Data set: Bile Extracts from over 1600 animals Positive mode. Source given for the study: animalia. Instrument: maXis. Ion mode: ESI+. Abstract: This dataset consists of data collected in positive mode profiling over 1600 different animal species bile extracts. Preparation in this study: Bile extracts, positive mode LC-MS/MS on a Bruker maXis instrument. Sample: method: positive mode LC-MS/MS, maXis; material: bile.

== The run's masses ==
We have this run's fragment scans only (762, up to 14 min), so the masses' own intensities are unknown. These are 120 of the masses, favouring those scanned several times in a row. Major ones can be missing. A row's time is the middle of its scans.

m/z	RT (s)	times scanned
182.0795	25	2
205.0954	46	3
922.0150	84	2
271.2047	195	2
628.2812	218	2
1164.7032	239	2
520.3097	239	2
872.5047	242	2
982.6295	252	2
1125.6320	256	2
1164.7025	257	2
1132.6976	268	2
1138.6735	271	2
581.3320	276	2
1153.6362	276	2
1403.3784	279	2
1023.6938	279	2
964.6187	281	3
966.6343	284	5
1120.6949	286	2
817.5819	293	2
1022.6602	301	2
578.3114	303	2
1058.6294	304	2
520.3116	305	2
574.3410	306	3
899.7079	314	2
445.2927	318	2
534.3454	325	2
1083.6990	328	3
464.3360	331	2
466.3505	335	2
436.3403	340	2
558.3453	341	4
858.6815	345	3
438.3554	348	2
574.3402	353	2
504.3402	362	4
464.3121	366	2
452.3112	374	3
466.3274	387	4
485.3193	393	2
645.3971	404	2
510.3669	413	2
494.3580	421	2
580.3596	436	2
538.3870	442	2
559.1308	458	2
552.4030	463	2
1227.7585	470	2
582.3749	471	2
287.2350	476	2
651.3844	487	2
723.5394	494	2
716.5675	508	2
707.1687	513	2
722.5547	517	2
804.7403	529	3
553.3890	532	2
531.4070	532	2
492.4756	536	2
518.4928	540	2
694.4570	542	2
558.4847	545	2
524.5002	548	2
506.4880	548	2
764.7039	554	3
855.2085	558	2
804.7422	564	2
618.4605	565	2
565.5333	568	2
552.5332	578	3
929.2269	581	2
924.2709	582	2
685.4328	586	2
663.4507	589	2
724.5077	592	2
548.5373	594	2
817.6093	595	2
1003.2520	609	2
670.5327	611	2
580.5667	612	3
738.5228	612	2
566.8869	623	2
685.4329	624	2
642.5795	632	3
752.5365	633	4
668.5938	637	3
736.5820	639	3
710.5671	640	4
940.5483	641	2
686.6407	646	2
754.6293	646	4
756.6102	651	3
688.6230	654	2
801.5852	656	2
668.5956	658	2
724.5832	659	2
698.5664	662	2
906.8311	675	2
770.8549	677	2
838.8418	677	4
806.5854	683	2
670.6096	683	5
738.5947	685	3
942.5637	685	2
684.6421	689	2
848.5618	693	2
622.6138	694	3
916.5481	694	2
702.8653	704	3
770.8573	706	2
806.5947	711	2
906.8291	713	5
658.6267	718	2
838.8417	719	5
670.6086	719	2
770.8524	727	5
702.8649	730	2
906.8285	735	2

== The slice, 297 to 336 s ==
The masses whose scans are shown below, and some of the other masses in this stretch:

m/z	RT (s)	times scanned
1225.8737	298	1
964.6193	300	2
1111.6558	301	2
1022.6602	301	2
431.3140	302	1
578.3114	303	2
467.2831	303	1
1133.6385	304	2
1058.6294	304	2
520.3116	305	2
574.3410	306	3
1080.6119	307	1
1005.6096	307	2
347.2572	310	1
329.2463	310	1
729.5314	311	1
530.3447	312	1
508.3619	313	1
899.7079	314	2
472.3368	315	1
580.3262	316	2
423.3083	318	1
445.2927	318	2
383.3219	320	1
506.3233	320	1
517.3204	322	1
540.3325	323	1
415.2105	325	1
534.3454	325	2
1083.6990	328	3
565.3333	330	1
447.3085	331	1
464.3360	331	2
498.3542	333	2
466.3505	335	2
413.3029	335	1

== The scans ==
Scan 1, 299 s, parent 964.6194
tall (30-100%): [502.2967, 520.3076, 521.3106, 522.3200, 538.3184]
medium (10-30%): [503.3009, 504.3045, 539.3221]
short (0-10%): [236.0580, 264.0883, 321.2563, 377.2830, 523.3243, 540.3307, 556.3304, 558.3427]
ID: Best ion formula, uncertain: C54H87NNaO12+. Another ion of the same compound would help confirm this.

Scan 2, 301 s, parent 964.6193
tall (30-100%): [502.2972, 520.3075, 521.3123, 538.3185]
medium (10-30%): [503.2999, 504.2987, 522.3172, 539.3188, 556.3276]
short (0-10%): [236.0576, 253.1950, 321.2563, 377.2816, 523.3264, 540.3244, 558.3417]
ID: Best ion formula, uncertain: C54H87NNaO12+. Another ion of the same compound would help confirm this.

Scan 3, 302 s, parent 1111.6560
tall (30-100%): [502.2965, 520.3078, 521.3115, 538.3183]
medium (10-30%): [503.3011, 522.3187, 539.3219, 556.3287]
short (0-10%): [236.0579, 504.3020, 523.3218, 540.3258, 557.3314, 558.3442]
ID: Best ion formula, uncertain: C58H99N2O14S2+. Much of the strong signal is not assigned to this ion.

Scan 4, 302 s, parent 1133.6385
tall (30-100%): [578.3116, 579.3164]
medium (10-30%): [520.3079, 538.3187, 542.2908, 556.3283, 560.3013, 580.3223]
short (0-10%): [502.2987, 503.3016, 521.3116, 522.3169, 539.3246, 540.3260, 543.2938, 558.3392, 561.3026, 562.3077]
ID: Composition C58H98N2NaO14S2+; not identified further. Another ion of the same compound would help confirm this. Much of the strong signal is not assigned to this ion.

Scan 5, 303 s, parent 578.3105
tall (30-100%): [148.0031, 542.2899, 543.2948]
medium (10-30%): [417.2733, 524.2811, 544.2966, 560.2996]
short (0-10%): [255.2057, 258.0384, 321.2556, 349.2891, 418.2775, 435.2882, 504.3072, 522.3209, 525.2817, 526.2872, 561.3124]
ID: Level 3: related to the [M+Na]+ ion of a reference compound, CC(CCC(O)C(C)C(=O)NCCS(=O)(=O)O)C1CCC2C3C(O)CC4CC(O)CCC4(C)C3CC(O)C12C, with -H2O (-18.0106 Da). (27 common, 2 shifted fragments) That gives C29H49NNaO7S+. The link is tentative.
Annotated peaks:
  560.2996 C29H47NNaO6S+ (H2O lost)

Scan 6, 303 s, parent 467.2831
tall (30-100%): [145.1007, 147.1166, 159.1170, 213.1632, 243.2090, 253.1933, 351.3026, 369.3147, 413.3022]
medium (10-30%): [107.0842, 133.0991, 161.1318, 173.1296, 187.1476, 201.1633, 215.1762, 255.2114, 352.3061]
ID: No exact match. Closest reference: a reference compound, CC(CCCC(C)(O)COS(=O)(=O)O)C1CCC2C3C(O)CC4CC(O)CCC4(C)C3CC(O)C12C ([M+H-2H2O]+ 497.2931), shifted by -30.0106 (-CH2O). (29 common, 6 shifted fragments) Ion formula C26H43O5S+. The link is tentative.
Annotated peaks:
  369.3147 C26H41O+ (H2O4S lost)
  351.3026 C23H43S+
  253.1933 C19H25+
  243.2090 C18H27+
  215.1762 C16H23+
  213.1632 C16H21+
  201.1633 C15H21+
  187.1476 C14H19+
  173.1296 C13H17+
  161.1318 C12H17+
  159.1170 C12H15+
  147.1166 C11H15+
  145.1007 C11H13+
  133.0991 C10H13+
  107.0842 C8H11+

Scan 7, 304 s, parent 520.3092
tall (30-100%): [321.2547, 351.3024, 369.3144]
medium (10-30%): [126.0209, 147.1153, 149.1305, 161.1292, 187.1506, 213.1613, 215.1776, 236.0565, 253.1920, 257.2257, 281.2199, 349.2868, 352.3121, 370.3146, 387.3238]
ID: Best ion formula, uncertain: C29H46NO5S+. A better scan would help confirm this. Confidence 0.70.
Annotated peaks:
  387.3238 C26H43O2+
  321.2547 C24H33+
  253.1920 C19H25+
  215.1776 C16H23+
  213.1613 C16H21+
  187.1506 C11H23S+
  149.1305 C11H17+
  147.1153 C11H15+
  126.0209 C2H8NO3S+
Candidates for C29H49NO7S [M+H-2H2O]+, with the chance of each:
  CC(C(=O)CCC(C)C1CCC2C3C(O)CC4CC(O)CCC4(C)C3CCC12C)C(=O)NCCS(=O)(=O)O (in silico) 11%
  something else 89%

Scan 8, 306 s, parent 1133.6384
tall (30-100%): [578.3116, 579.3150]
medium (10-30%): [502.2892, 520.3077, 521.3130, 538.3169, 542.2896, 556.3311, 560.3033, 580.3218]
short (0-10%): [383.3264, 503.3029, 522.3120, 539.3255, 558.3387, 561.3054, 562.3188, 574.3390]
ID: Best ion formula, uncertain: C58H98N2NaO14S2+. Another ion of the same compound would help confirm this. Much of the strong signal is not assigned to this ion.

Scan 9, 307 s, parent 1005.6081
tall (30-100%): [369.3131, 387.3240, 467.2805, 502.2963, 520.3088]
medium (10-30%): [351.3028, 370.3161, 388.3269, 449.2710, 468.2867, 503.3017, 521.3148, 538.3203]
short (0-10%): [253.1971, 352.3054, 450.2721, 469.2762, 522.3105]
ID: Best ion formula, uncertain: C52H93O14S2+. Another ion of the same compound would help confirm this. Confidence 0.60.
Annotated peaks:
  253.1971 C16H29S+

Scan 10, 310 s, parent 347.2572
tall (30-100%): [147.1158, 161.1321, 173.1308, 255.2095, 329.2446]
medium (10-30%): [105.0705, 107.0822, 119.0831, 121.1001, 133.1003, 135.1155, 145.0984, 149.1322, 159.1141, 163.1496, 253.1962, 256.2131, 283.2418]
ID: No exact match. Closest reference: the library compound, CC(C=CC(=O)O)C1CCC2C3CCC4CC(O)CCC4(C)C3CC(O)C12C ([M+H-H2O]+ 373.2737), shifted by -26.0157 (-C2H2). (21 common, 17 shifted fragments) Ion formula C22H35O3+. The scaffold is a hypothesis.
Annotated peaks:
  329.2446 C22H33O2+ (H2O lost)
  283.2418 C21H31+ (CH2O2 + H2O lost)
  255.2095 C19H27+ (C3H8O3 lost)
  253.1962 C19H25+
  173.1308 C13H17+
  161.1321 C12H17+
  159.1141 C12H15+
  149.1322 C11H17+
  147.1158 C11H15+
  145.0984 C11H13+
  135.1155 C10H15+
  133.1003 C10H13+
  121.1001 C9H13+
  119.0831 C9H11+
  105.0705 C8H9+

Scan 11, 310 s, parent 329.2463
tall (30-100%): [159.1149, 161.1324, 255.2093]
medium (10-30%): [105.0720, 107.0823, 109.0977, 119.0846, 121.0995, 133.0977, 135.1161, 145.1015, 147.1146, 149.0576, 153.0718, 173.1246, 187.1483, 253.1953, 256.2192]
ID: Composition C22H33O2+; not identified further. Confidence 0.99.
Annotated peaks:
  255.2093 C19H27+ (C3H6O2 lost)
  253.1953 C19H25+ (C3H8O2 lost)
  187.1483 C14H19+
  161.1324 C12H17+
  159.1149 C12H15+
  149.0576 C9H9O2+
  147.1146 C11H15+
  145.1015 C11H13+
  135.1161 C10H15+
  121.0995 C9H13+
  119.0846 C9H11+

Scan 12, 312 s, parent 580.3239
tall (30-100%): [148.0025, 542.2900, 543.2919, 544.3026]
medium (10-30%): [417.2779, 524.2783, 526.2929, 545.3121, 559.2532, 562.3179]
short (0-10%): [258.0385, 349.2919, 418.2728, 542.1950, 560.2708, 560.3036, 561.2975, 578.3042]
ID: [M+Na]+ of C29H51NO7S; a weak lead is CC(CCCC(C)C1CCC2C3C(O)CC4CC(O)CCC4(C)C3CC(O)C12C)C(=O)NCCS(=O)(=O)O or something close to it. Confidence 0.50. Likely class: Steroids and steroid derivatives.
Annotated peaks:
  562.3179 C29H49NNaO6S+ (H2O lost)
  418.2728 C23H41NNaO2S+
Candidates for C29H51NO7S [M+Na]+, with the chance of each:
  CC(CCCC(C)C1CCC2C3C(O)CC4CC(O)CCC4(C)C3CC(O)C12C)C(=O)NCCS(=O)(=O)O 10%
  CC(CCC(O)C(C)C(=O)NCCS(=O)(=O)O)C1CCC2C3C(O)CC4CC(O)CCC4(C)C3CCC12C (in silico) 5%
  something else 85%

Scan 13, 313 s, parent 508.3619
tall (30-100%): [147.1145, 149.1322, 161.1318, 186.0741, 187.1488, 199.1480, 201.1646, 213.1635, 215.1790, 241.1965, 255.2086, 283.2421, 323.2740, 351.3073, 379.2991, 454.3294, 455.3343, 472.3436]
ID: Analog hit: a known compound | CC(CCC(O)C(C)C(=O)O)C1CCC2C3C(O)CC4CC(O)CCC4(C)C3CCC12C | [M+H]+ | delta +57.0215 | +C2H3NO. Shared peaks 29, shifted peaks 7. That gives C29H49NO6 ([M+H]+). The formula is firmer than the structure.
Annotated peaks:
  472.3436 C29H46NO4+ (2 H2O lost)
  455.3343 C26H47O6+ (C3H3N lost)
  454.3294 C29H44NO3+ (3 H2O lost)
  283.2421 C21H31+
  255.2086 C19H27+
  215.1790 C16H23+
  213.1635 C16H21+
  201.1646 C15H21+
  199.1480 C15H19+
  187.1488 C14H19+
  161.1318 C12H17+
  149.1322 C11H17+
  147.1145 C11H15+

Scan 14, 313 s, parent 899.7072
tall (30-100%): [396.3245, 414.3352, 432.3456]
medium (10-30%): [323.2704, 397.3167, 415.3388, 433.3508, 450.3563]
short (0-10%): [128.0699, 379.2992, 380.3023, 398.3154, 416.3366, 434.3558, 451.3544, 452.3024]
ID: Best ion formula, uncertain: C54H95N2O8+. Confidence 0.56.
Annotated peaks:
  450.3563 C27H48NO4+
  432.3456 C27H46NO3+
  416.3366 C23H46NO5+
  414.3352 C27H44NO2+
  397.3167 C26H41N2O+
  396.3245 C27H42NO+
  128.0699 C6H10NO2+

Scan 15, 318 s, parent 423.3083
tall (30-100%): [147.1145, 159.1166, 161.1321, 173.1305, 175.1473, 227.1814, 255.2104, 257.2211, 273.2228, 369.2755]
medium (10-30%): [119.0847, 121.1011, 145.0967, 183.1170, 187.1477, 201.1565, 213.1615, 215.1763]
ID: Best ion formula, uncertain: C25H43O5+. Confidence 0.90.
Annotated peaks:
  369.2755 C25H37O2+ (3 H2O lost)
  215.1763 C16H23+
  213.1615 C16H21+
  187.1477 C14H19+
  183.1170 C14H15+
  175.1473 C13H19+
  173.1305 C13H17+
  161.1321 C12H17+
  159.1166 C12H15+
  147.1145 C11H15+
  121.1011 C9H13+
  119.0847 C9H11+

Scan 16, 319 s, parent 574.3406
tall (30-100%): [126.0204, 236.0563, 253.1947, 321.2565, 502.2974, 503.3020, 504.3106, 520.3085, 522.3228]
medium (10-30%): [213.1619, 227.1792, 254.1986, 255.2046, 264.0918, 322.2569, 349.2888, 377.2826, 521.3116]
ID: [M+H]+ of C29H51NO8S; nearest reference CC(CCC(O)C(C)C(=O)NCCS(=O)(=O)O)C1CCC2C3C(O)CC4CC(O)CCC4(C)C3CC(O)C12C, or a close isomer.
Annotated peaks:
  520.3085 C29H46NO5S+ (3 H2O lost)
  502.2974 C29H44NO4S+
  321.2565 C21H37S+
  213.1619 C16H21+
  126.0204 C2H8NO3S+

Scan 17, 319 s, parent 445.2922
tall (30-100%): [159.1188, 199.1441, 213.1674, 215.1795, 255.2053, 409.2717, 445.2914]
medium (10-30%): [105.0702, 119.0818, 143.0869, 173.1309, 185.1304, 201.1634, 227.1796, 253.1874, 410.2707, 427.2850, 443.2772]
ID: Best ion formula, uncertain: C25H42NaO5+. Another ion of the same compound would help confirm this. Confidence 0.88.
Annotated peaks:
  445.2914 C25H42NaO5+ (precursor)
  227.1796 C17H23+
  215.1795 C16H23+
  201.1634 C15H21+
  105.0702 C8H9+

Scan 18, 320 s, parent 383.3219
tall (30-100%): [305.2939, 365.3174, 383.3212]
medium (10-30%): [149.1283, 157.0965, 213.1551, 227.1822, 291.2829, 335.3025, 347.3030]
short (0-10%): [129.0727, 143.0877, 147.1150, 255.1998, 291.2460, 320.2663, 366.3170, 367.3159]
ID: Best ion formula, uncertain: C22H43N2O3+. A better scan would help confirm this. Confidence 0.70.
Annotated peaks:
  383.3212 C22H43N2O3+ (precursor)
  365.3174 C22H41N2O2+ (H2O lost)
  347.3030 C22H39N2O+ (2 H2O lost)
  335.3025 C21H39N2O+ (CH4O2 lost)
  305.2939 C20H37N2+ (C2H6O3 lost)
  157.0965 C7H13N2O2+
  149.1283 C6H17N2O2+
  147.1150 C11H15+

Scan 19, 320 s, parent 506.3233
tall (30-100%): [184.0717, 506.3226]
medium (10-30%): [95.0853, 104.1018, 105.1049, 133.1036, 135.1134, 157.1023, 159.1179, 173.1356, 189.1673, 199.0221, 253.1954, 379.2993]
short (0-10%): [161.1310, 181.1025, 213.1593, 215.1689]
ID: By mass alone: 95.0853 C7H11+. No formula scored well. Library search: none.

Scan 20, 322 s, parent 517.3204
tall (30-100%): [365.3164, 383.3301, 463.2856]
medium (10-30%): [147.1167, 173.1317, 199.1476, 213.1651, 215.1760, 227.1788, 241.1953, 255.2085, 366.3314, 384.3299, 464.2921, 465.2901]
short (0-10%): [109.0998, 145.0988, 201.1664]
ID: C27H49O7S+; most likely C27H48O7S as [M+H]+. No structure assigned. Confidence 0.88. Likely class: Steroids and steroid derivatives.
Annotated peaks:
  463.2856 C27H43O4S+ (3 H2O lost)
  383.3301 C24H47OS+
  255.2085 C19H27+
  215.1760 C16H23+
  213.1651 C13H25S+
  201.1664 C12H25S+
  199.1476 C15H19+
  173.1317 C13H17+
  147.1167 C11H15+
  145.0988 C11H13+
  109.0998 C8H13+
Candidates for C27H48O7S [M+H]+, with the chance of each:
  CC(CCCC(C)C1CCC2C3C(O)CC4CC(O)CCC4(C)C3CC(O)C12C)COS(=O)(=O)O (in silico) 13%
  something else 87%

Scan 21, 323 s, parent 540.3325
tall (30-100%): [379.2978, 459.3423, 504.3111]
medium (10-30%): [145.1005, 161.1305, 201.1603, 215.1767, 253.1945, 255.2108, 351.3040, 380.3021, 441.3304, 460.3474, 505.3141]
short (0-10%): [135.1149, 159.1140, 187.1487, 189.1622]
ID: Best ion formula, uncertain: C29H50NO6S+. Confidence 0.79. Likely class: Steroids and steroid derivatives. A better scan would help confirm this.
Annotated peaks:
  504.3111 C29H46NO4S+ (2 H2O lost)
  459.3423 C29H47O4+ (H3NO2S lost)
  441.3304 C29H45O3+
  215.1767 C16H23+
  201.1603 C15H21+
  189.1622 C14H21+
  161.1305 C12H17+
  159.1140 C12H15+
  145.1005 C11H13+
  135.1149 C10H15+
Candidates for C29H51NO7S [M+H-H2O]+, with the chance of each:
  CC(CCCC(C)C1CCC2C3C(O)CC4CC(O)CCC4(C)C3CC(O)C12C)C(=O)NCCS(=O)(=O)O 21%
  something else 79%

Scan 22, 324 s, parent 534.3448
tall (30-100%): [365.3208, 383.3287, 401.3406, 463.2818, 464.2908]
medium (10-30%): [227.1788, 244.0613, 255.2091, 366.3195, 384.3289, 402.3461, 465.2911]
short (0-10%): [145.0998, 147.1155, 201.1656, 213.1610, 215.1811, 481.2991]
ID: Elutes with scan 20, and the two masses fit one molecule, C27H48O7S, as [M+H]+ there and [M+NH4]+ here. The ion is then C27H52NO7S+.
Annotated peaks:
  481.2991 C27H45O5S+ (2 H2O + NH3 lost)
  463.2818 C27H43O4S+
  401.3406 C24H49O2S+
  384.3289 C23H46NOS+
  383.3287 C24H47OS+
  366.3195 C23H44NS+
  365.3208 C24H45S+
  255.2091 C19H27+
  215.1811 C13H27S+
  213.1610 C16H21+
  201.1656 C12H25S+
  147.1155 C11H15+
  145.0998 C11H13+

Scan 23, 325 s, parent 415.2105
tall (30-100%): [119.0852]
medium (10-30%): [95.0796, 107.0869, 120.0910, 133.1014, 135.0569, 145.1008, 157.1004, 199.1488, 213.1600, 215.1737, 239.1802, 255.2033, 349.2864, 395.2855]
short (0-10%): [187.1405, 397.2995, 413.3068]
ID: Best ion formula, uncertain: C24H31O6+. Confidence 0.83.
Annotated peaks:
  239.1802 C18H23+
  213.1600 C16H21+
  199.1488 C15H19+
  157.1004 C12H13+
  145.1008 C11H13+
  133.1014 C10H13+
  119.0852 C9H11+

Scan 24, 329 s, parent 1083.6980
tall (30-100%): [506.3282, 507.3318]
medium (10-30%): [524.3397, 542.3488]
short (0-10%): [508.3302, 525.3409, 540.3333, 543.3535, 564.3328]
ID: Composition C58H103N2O12S2+; not identified further. Confidence 0.94. Likely class: Steroids and steroid derivatives.

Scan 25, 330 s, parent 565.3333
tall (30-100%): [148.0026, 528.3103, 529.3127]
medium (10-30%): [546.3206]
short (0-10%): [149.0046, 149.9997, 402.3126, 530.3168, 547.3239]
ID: C29H51NNaO6S+; most likely C29H51NO6S as [M+Na]+. No structure assigned. The selected precursor is its M+1 isotope peak. Confidence 0.78.

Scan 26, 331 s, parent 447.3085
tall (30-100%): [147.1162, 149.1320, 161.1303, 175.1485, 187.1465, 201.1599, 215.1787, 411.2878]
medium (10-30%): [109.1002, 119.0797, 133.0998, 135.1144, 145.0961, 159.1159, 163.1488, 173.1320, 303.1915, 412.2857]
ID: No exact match. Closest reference: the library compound, CC(CCC(=O)O)C1CCC2C3C(O)C(C)C4CC(O)CCC4(C)C3CC(O)C12C ([M+H-H2O]+ 405.2999), shifted by +42.0106 (+C2H2O). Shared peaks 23, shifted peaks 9. Ion formula C27H43O5+. Treat the relationship as a lead only.
Annotated peaks:
  411.2878 C27H39O3+ (2 H2O lost)
  303.1915 C19H27O3+
  215.1787 C16H23+
  187.1465 C14H19+
  175.1485 C13H19+
  173.1320 C13H17+
  163.1488 C12H19+
  161.1303 C12H17+
  159.1159 C12H15+
  149.1320 C11H17+
  147.1162 C11H15+
  135.1144 C10H15+
  133.0998 C10H13+
  109.1002 C8H13+

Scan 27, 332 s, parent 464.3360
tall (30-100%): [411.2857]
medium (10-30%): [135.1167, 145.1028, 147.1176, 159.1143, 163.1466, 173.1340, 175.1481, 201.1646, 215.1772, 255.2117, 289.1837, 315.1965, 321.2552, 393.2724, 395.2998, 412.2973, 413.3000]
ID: C27H46NO5+; most likely C27H45NO5 as [M+H]+. No structure assigned. Confidence 0.80. Likely class: Steroids and steroid derivatives. A better scan would help confirm this.
Annotated peaks:
  411.2857 C27H39O3+ (2 H2O + NH3 lost)
  393.2724 C27H37O2+
  321.2552 C24H33+
  255.2117 C19H27+
  215.1772 C16H23+
  201.1646 C15H21+
  175.1481 C13H19+
  163.1466 C12H19+
  159.1143 C12H15+
  147.1176 C11H15+
  135.1167 C10H15+

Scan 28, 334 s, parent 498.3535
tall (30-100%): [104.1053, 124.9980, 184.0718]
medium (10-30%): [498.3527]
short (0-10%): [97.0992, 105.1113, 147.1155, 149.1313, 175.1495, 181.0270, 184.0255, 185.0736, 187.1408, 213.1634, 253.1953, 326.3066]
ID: Composition C24H53NO7P+; not identified further. Confidence 1.00. Likely class: Glycerophospholipids.
Annotated peaks:
  498.3527 C24H53NO7P+ (precursor)
  184.0718 C5H15NO4P+
  147.1155 C11H15+
  124.9980 C2H6O4P+
  104.1053 C5H14NO+

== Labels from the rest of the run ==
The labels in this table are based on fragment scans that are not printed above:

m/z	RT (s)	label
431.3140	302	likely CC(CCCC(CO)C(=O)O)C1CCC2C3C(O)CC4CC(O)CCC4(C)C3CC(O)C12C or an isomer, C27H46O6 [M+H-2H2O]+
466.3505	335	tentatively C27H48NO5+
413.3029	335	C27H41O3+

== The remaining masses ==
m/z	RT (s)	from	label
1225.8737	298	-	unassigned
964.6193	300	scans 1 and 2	tentatively C54H87NNaO12+
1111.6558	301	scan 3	tentatively C58H99N2O14S2+ (the spectrum may be mixed)
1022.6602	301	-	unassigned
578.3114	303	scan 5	C29H49NNaO7S+
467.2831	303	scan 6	C26H43O5S+
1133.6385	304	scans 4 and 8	probably C58H98N2NaO14S2+ (the spectrum may be mixed)
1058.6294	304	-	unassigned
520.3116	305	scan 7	tentatively C29H46NO5S+
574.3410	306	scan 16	tentatively CC(CCC(O)C(C)C(=O)NCCS(=O)(=O)O)C1CCC2C3C(O)CC4CC(O)CCC4(C)C3CC(O)C12C or an isomer, C29H51NO8S [M+H]+
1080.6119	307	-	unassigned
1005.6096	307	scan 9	tentatively C52H93O14S2+
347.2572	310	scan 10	C22H35O3+
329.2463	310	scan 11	C22H33O2+
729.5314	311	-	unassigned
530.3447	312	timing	probably [M+Na]+ of the molecule that gives 508.3619 (C29H49NO6)
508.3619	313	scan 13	probably C29H49NO6 [M+H]+
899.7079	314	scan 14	tentatively C54H95N2O8+
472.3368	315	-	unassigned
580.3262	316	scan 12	tentatively CC(CCCC(C)C1CCC2C3C(O)CC4CC(O)CCC4(C)C3CC(O)C12C)C(=O)NCCS(=O)(=O)O or an isomer, C29H51NO7S [M+Na]+
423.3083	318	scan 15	tentatively C25H43O5+
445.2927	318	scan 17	tentatively C25H42NaO5+
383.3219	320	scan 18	tentatively C22H43N2O3+
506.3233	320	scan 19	unassigned
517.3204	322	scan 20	probably C27H48O7S [M+H]+
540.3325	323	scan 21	tentatively C29H50NO6S+
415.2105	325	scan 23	tentatively C24H31O6+
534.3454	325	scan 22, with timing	probably [M+NH4]+ of the molecule that gives 517.3204 (C27H48O7S)
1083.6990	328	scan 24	C58H103N2O12S2+
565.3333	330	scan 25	perhaps an isotope peak of C29H51NNaO6S+
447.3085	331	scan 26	C27H43O5+
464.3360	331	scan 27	probably C27H45NO5 [M+H]+
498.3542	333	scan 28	C24H53NO7P+

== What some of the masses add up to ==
- At 313 s, 2 masses probably come from one molecule, C29H49NO6: 508.3619 [M+H]+ and 530.3447 [M+Na]+.
- At 322 s, 2 masses probably come from one molecule, C27H48O7S: 517.3204 [M+H]+ and 534.3454 [M+NH4]+.